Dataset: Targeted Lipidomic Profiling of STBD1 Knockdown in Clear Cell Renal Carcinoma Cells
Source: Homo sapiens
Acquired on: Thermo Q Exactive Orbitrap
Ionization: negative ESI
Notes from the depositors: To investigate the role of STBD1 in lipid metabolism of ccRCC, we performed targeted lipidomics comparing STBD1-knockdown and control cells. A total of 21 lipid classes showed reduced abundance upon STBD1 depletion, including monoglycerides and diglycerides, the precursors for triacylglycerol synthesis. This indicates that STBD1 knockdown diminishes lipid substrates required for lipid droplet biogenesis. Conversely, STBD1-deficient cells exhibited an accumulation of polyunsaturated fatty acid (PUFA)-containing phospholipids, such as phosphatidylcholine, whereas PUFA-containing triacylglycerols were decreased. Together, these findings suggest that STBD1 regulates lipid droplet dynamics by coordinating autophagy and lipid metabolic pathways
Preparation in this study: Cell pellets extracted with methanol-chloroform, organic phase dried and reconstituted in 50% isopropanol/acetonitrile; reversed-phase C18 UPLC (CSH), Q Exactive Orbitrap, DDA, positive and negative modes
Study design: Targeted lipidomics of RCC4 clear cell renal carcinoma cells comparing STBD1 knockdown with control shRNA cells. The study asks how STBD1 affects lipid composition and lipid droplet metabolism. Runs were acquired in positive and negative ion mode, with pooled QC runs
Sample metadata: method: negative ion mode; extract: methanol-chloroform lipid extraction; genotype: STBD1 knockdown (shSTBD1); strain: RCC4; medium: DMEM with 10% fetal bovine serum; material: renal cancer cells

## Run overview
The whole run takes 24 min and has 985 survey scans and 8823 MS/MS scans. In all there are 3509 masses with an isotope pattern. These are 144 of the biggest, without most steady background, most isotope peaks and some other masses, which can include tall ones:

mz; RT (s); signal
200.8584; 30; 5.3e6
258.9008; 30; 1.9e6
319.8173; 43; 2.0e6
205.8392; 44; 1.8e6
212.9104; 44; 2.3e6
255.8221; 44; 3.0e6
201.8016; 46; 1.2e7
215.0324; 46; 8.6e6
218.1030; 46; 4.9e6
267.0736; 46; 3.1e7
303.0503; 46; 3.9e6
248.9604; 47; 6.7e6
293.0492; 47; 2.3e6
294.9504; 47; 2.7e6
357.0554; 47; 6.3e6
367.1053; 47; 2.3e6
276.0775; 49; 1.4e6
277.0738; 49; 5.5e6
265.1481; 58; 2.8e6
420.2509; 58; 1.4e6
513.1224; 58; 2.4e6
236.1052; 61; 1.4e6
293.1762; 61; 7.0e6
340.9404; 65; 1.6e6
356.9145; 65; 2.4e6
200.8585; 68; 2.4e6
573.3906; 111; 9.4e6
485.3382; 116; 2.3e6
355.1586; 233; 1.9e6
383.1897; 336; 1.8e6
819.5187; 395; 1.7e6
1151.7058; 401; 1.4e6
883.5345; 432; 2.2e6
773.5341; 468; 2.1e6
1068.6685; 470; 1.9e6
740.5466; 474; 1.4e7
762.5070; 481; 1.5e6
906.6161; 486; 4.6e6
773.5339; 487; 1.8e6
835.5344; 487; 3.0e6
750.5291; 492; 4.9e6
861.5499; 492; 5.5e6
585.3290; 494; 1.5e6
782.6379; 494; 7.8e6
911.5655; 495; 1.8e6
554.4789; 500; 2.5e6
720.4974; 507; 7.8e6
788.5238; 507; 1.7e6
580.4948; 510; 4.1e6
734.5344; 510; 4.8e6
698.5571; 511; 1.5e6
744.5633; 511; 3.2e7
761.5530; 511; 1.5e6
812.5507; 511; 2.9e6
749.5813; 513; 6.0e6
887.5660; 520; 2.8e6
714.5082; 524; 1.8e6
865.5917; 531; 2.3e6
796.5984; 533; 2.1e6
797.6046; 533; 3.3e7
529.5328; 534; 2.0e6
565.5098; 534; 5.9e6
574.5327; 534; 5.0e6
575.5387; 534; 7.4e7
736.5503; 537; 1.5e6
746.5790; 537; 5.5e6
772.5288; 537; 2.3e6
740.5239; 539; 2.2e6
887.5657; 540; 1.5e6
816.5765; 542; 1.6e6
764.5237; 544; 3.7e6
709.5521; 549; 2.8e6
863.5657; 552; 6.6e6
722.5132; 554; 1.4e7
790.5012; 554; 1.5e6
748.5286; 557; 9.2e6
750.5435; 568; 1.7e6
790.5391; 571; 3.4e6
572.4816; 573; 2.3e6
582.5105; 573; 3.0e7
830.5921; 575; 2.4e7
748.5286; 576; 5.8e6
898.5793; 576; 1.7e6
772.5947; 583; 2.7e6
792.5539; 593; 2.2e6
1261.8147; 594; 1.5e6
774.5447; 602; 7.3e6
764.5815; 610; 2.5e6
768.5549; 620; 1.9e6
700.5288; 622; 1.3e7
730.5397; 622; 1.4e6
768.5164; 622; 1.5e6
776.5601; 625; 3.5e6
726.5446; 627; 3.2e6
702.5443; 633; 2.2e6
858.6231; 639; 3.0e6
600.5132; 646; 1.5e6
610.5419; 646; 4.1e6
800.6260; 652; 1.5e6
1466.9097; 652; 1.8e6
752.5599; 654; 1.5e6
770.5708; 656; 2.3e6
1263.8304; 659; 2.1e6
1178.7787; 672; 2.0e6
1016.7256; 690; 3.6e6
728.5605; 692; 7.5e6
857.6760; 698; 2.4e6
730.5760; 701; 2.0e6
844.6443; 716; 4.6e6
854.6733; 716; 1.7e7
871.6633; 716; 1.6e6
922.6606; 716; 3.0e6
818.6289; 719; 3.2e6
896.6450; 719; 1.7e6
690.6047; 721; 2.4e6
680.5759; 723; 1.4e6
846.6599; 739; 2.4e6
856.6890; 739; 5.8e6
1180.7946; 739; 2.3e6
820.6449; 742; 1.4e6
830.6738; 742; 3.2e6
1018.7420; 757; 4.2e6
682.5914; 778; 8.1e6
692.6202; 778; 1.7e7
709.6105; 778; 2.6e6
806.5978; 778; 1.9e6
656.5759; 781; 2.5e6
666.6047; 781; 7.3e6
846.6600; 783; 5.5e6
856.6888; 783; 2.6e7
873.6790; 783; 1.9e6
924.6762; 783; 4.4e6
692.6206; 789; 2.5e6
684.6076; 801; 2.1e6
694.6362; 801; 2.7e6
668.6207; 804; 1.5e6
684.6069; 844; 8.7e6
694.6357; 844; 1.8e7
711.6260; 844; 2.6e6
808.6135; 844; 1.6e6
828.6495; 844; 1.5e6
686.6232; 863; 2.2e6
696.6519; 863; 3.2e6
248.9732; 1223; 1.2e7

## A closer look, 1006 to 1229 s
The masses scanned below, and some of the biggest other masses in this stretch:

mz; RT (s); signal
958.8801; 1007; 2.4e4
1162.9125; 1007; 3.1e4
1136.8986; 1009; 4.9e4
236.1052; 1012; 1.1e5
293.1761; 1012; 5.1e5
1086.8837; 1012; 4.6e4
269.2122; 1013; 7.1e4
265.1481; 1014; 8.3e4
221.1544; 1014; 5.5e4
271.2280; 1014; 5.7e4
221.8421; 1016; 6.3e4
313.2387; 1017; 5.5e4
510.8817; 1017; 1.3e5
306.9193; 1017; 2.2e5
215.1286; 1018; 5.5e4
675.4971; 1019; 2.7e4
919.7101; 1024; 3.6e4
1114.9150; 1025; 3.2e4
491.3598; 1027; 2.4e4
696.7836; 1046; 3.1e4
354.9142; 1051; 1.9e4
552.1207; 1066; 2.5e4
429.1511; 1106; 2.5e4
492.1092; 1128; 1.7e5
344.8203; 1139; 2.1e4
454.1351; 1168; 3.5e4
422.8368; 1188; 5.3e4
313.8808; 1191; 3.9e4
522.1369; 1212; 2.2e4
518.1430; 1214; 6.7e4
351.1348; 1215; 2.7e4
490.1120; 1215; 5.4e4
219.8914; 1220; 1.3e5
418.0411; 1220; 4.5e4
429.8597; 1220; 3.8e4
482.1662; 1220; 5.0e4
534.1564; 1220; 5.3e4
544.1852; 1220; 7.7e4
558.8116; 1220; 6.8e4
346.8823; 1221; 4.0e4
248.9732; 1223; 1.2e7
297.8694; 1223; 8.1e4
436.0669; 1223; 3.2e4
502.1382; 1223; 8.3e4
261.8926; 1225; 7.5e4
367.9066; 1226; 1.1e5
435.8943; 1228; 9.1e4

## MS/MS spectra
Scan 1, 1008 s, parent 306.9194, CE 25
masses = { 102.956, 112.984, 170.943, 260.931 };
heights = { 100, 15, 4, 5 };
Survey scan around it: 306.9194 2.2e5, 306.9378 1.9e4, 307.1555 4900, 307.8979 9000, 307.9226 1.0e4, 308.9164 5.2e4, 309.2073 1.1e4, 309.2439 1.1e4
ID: Likely inorganic or metal-containing ion.

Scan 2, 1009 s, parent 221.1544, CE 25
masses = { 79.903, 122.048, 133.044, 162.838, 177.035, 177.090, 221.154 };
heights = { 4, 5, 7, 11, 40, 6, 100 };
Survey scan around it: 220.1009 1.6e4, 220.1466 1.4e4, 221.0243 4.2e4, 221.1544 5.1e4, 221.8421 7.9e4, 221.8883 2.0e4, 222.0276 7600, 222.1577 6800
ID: Likely inorganic or metal-containing ion. A better scan would help confirm this. The spectrum may be mixed.

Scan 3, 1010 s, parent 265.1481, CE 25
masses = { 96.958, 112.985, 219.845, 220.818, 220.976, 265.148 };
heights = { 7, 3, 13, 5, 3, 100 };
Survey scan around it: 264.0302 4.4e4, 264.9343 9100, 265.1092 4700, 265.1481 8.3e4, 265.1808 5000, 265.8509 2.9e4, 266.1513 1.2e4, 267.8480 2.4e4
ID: Likely inorganic or metal-containing ion. A better scan would help confirm this.

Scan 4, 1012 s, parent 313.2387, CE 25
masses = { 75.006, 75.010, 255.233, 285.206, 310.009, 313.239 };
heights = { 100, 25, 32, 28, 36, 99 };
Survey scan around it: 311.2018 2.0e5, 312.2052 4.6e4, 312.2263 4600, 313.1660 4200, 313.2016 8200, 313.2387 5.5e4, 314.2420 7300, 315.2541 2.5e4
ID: Ion formula probably C18H33O4-.

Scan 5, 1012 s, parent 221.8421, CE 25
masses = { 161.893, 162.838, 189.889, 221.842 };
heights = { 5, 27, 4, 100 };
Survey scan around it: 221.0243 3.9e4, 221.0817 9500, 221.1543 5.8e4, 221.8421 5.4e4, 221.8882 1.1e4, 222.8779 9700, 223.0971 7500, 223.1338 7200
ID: Likely inorganic or metal-containing ion.

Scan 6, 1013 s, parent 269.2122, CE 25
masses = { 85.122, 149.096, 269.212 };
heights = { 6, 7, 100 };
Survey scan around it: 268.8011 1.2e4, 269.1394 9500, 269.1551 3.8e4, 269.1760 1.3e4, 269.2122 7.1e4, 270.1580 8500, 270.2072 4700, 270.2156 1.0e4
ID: Ion formula probably C16H29O3-. A better scan would help confirm this. The spectrum may be mixed.

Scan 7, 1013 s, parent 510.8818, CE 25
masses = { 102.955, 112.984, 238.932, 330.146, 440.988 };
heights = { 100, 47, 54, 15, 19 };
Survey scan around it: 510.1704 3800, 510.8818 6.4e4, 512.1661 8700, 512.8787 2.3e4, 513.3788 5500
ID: Likely inorganic or metal-containing ion.

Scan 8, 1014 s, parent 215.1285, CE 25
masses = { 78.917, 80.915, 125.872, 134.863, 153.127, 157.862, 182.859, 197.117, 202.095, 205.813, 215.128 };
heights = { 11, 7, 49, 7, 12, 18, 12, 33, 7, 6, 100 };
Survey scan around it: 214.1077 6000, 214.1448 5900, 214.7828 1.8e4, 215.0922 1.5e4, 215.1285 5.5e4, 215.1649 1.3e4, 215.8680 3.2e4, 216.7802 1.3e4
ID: Ion formula probably C11H19O4-. This spectrum alone may not be enough to confirm it.

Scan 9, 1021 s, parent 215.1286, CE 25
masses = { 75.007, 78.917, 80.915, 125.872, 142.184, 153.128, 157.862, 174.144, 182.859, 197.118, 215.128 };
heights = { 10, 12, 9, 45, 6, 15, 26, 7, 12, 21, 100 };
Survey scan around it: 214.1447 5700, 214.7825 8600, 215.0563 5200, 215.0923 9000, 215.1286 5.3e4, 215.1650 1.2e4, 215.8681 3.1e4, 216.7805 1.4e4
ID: Ion formula probably C11H19O4-. A better scan would help confirm this.

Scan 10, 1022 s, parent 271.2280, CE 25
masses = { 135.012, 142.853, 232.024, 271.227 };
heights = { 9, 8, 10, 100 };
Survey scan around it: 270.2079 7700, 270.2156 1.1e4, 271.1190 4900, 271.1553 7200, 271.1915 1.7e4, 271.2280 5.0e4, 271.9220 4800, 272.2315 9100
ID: Ion formula probably C16H31O3-.

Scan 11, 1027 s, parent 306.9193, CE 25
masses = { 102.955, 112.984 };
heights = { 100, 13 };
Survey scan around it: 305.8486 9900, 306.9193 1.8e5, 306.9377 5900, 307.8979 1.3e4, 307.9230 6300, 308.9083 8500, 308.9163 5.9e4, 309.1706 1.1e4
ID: Reads as salt cluster ion (C4H4O8ClNa4-). A better scan would help confirm this.

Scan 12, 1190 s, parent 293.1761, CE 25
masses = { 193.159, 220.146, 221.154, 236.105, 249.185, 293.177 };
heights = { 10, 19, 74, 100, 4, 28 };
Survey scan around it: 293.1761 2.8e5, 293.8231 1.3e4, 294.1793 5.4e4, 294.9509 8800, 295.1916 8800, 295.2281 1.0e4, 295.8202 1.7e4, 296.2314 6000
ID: Composition C17H25O4-; not identified further.
Assigned peaks: 193.159 = C13H21O- (loss of C4H4O3); 220.146 = C14H20O2-•; 221.154 = C14H21O2- (loss of C3H4O2); 236.105 = C13H16O4-•; 249.185 = C16H25O2- (loss of CO2); 293.177 = C17H25O4- precursor

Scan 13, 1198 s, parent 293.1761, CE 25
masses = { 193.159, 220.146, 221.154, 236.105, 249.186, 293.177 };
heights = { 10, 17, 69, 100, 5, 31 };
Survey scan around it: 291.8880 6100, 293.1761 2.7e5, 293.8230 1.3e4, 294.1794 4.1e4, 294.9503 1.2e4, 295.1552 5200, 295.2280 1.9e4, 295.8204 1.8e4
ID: Composition C17H25O4-; not identified further.
Assigned peaks: 193.159 = C13H21O- (loss of C4H4O3); 220.146 = C14H20O2-•; 221.154 = C14H21O2- (loss of C3H4O2); 236.105 = C13H16O4-•; 249.186 = C16H25O2- (loss of CO2); 293.177 = C17H25O4- precursor

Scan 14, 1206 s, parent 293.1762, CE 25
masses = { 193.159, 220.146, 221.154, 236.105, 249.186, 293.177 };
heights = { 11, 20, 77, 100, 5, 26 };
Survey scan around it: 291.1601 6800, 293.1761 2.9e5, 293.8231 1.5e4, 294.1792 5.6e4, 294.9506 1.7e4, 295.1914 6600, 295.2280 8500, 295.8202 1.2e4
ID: Composition C17H25O4-; not identified further.
Assigned peaks: 193.159 = C13H21O- (loss of C4H4O3); 221.154 = C14H21O2- (loss of C3H4O2); 236.105 = C13H16O4-•; 249.186 = C16H25O2- (loss of CO2); 293.177 = C17H25O4- precursor

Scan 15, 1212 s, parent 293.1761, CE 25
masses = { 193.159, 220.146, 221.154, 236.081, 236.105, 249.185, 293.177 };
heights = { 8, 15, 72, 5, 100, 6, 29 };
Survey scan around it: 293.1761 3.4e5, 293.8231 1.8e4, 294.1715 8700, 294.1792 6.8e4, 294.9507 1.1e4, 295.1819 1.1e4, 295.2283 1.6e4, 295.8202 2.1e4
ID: Composition C17H25O4-; not identified further.
Assigned peaks: 193.159 = C13H21O- (loss of C4H4O3); 220.146 = C14H20O2-•; 221.154 = C14H21O2- (loss of C3H4O2); 236.105 = C13H16O4-•; 249.185 = C16H25O2- (loss of CO2); 293.177 = C17H25O4- precursor

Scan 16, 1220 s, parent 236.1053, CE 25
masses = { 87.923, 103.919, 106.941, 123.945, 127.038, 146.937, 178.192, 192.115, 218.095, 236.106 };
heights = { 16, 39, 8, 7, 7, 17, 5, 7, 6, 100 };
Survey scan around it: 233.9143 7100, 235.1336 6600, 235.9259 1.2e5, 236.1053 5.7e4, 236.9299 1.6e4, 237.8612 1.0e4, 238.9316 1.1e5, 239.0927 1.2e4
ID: Likely inorganic or metal-containing ion. The spectrum may be mixed.

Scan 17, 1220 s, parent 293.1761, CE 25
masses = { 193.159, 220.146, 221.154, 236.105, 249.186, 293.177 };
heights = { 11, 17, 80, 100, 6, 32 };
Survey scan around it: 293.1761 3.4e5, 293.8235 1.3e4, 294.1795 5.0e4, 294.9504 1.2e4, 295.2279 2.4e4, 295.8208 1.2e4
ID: Ion C17H25O4-, likely [M-H]- of C17H26O4; structure open.
Candidates for C17H26O4 [M-H]-, with the chance of each: 0.37 CC(C)(C)C1=CC(O)(CCC(=O)O)C=C(C(C)(C)C)C1=O; 0.04 CCOC(=O)C1=CC(O)(C(C)(C)C)C(=O)C(C(C)(C)C)=C1; 0.04 (3,5-ditert-butyl-4-hydroxyphenyl) 3-hydroxypropanoate, CC(C)(C)c1cc(OC(=O)CCO)cc(C(C)(C)C)c1O; 0.55 not listed
Assigned peaks: 193.159 = C13H21O- (loss of C4H4O3); 220.146 = C14H20O2-•; 221.154 = C14H21O2- (loss of C3H4O2); 236.105 = C13H16O4-•; 249.186 = C16H25O2- (loss of CO2); 293.177 = C17H25O4- precursor

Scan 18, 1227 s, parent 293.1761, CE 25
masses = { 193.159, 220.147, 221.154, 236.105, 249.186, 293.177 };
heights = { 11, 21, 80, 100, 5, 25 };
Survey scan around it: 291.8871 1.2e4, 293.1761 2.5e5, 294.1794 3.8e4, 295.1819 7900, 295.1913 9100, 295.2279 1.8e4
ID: Composition C17H25O4-; not identified further.
Assigned peaks: 193.159 = C13H21O- (loss of C4H4O3); 220.147 = C14H20O2-•; 221.154 = C14H21O2- (loss of C3H4O2); 236.105 = C13H16O4-•; 249.186 = C16H25O2- (loss of CO2); 293.177 = C17H25O4- precursor

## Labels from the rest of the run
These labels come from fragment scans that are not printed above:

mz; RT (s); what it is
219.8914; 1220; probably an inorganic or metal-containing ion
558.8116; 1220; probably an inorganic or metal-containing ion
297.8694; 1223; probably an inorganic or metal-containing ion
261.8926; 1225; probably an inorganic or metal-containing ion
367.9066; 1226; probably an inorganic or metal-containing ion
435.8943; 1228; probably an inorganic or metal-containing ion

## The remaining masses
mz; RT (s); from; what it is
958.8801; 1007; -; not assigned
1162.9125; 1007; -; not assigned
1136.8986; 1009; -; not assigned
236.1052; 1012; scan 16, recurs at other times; probably an inorganic or metal-containing ion (perhaps background, or a peak's tail)
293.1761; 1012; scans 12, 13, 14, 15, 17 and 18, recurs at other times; probably C17H26O4 [M-H]- (perhaps background, or a peak's tail)
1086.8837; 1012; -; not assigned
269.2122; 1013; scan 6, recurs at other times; tentatively C16H29O3- (the spectrum may be mixed) (perhaps background, or a peak's tail)
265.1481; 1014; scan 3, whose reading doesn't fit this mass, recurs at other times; not assigned (perhaps background, or a peak's tail)
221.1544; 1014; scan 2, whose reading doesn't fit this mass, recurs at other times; not assigned (perhaps background, or a peak's tail)
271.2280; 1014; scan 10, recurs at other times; tentatively C16H31O3- (perhaps background, or a peak's tail)
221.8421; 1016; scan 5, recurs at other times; probably an inorganic or metal-containing ion (perhaps background, or a peak's tail)
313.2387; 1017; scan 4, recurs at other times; tentatively C18H33O4- (perhaps background, or a peak's tail)
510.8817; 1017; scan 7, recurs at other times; probably an inorganic or metal-containing ion (perhaps background, or a peak's tail)
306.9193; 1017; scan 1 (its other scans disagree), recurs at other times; probably an inorganic or metal-containing ion (perhaps background, or a peak's tail)
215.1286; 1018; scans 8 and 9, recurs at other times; tentatively C11H19O4- (perhaps background, or a peak's tail)
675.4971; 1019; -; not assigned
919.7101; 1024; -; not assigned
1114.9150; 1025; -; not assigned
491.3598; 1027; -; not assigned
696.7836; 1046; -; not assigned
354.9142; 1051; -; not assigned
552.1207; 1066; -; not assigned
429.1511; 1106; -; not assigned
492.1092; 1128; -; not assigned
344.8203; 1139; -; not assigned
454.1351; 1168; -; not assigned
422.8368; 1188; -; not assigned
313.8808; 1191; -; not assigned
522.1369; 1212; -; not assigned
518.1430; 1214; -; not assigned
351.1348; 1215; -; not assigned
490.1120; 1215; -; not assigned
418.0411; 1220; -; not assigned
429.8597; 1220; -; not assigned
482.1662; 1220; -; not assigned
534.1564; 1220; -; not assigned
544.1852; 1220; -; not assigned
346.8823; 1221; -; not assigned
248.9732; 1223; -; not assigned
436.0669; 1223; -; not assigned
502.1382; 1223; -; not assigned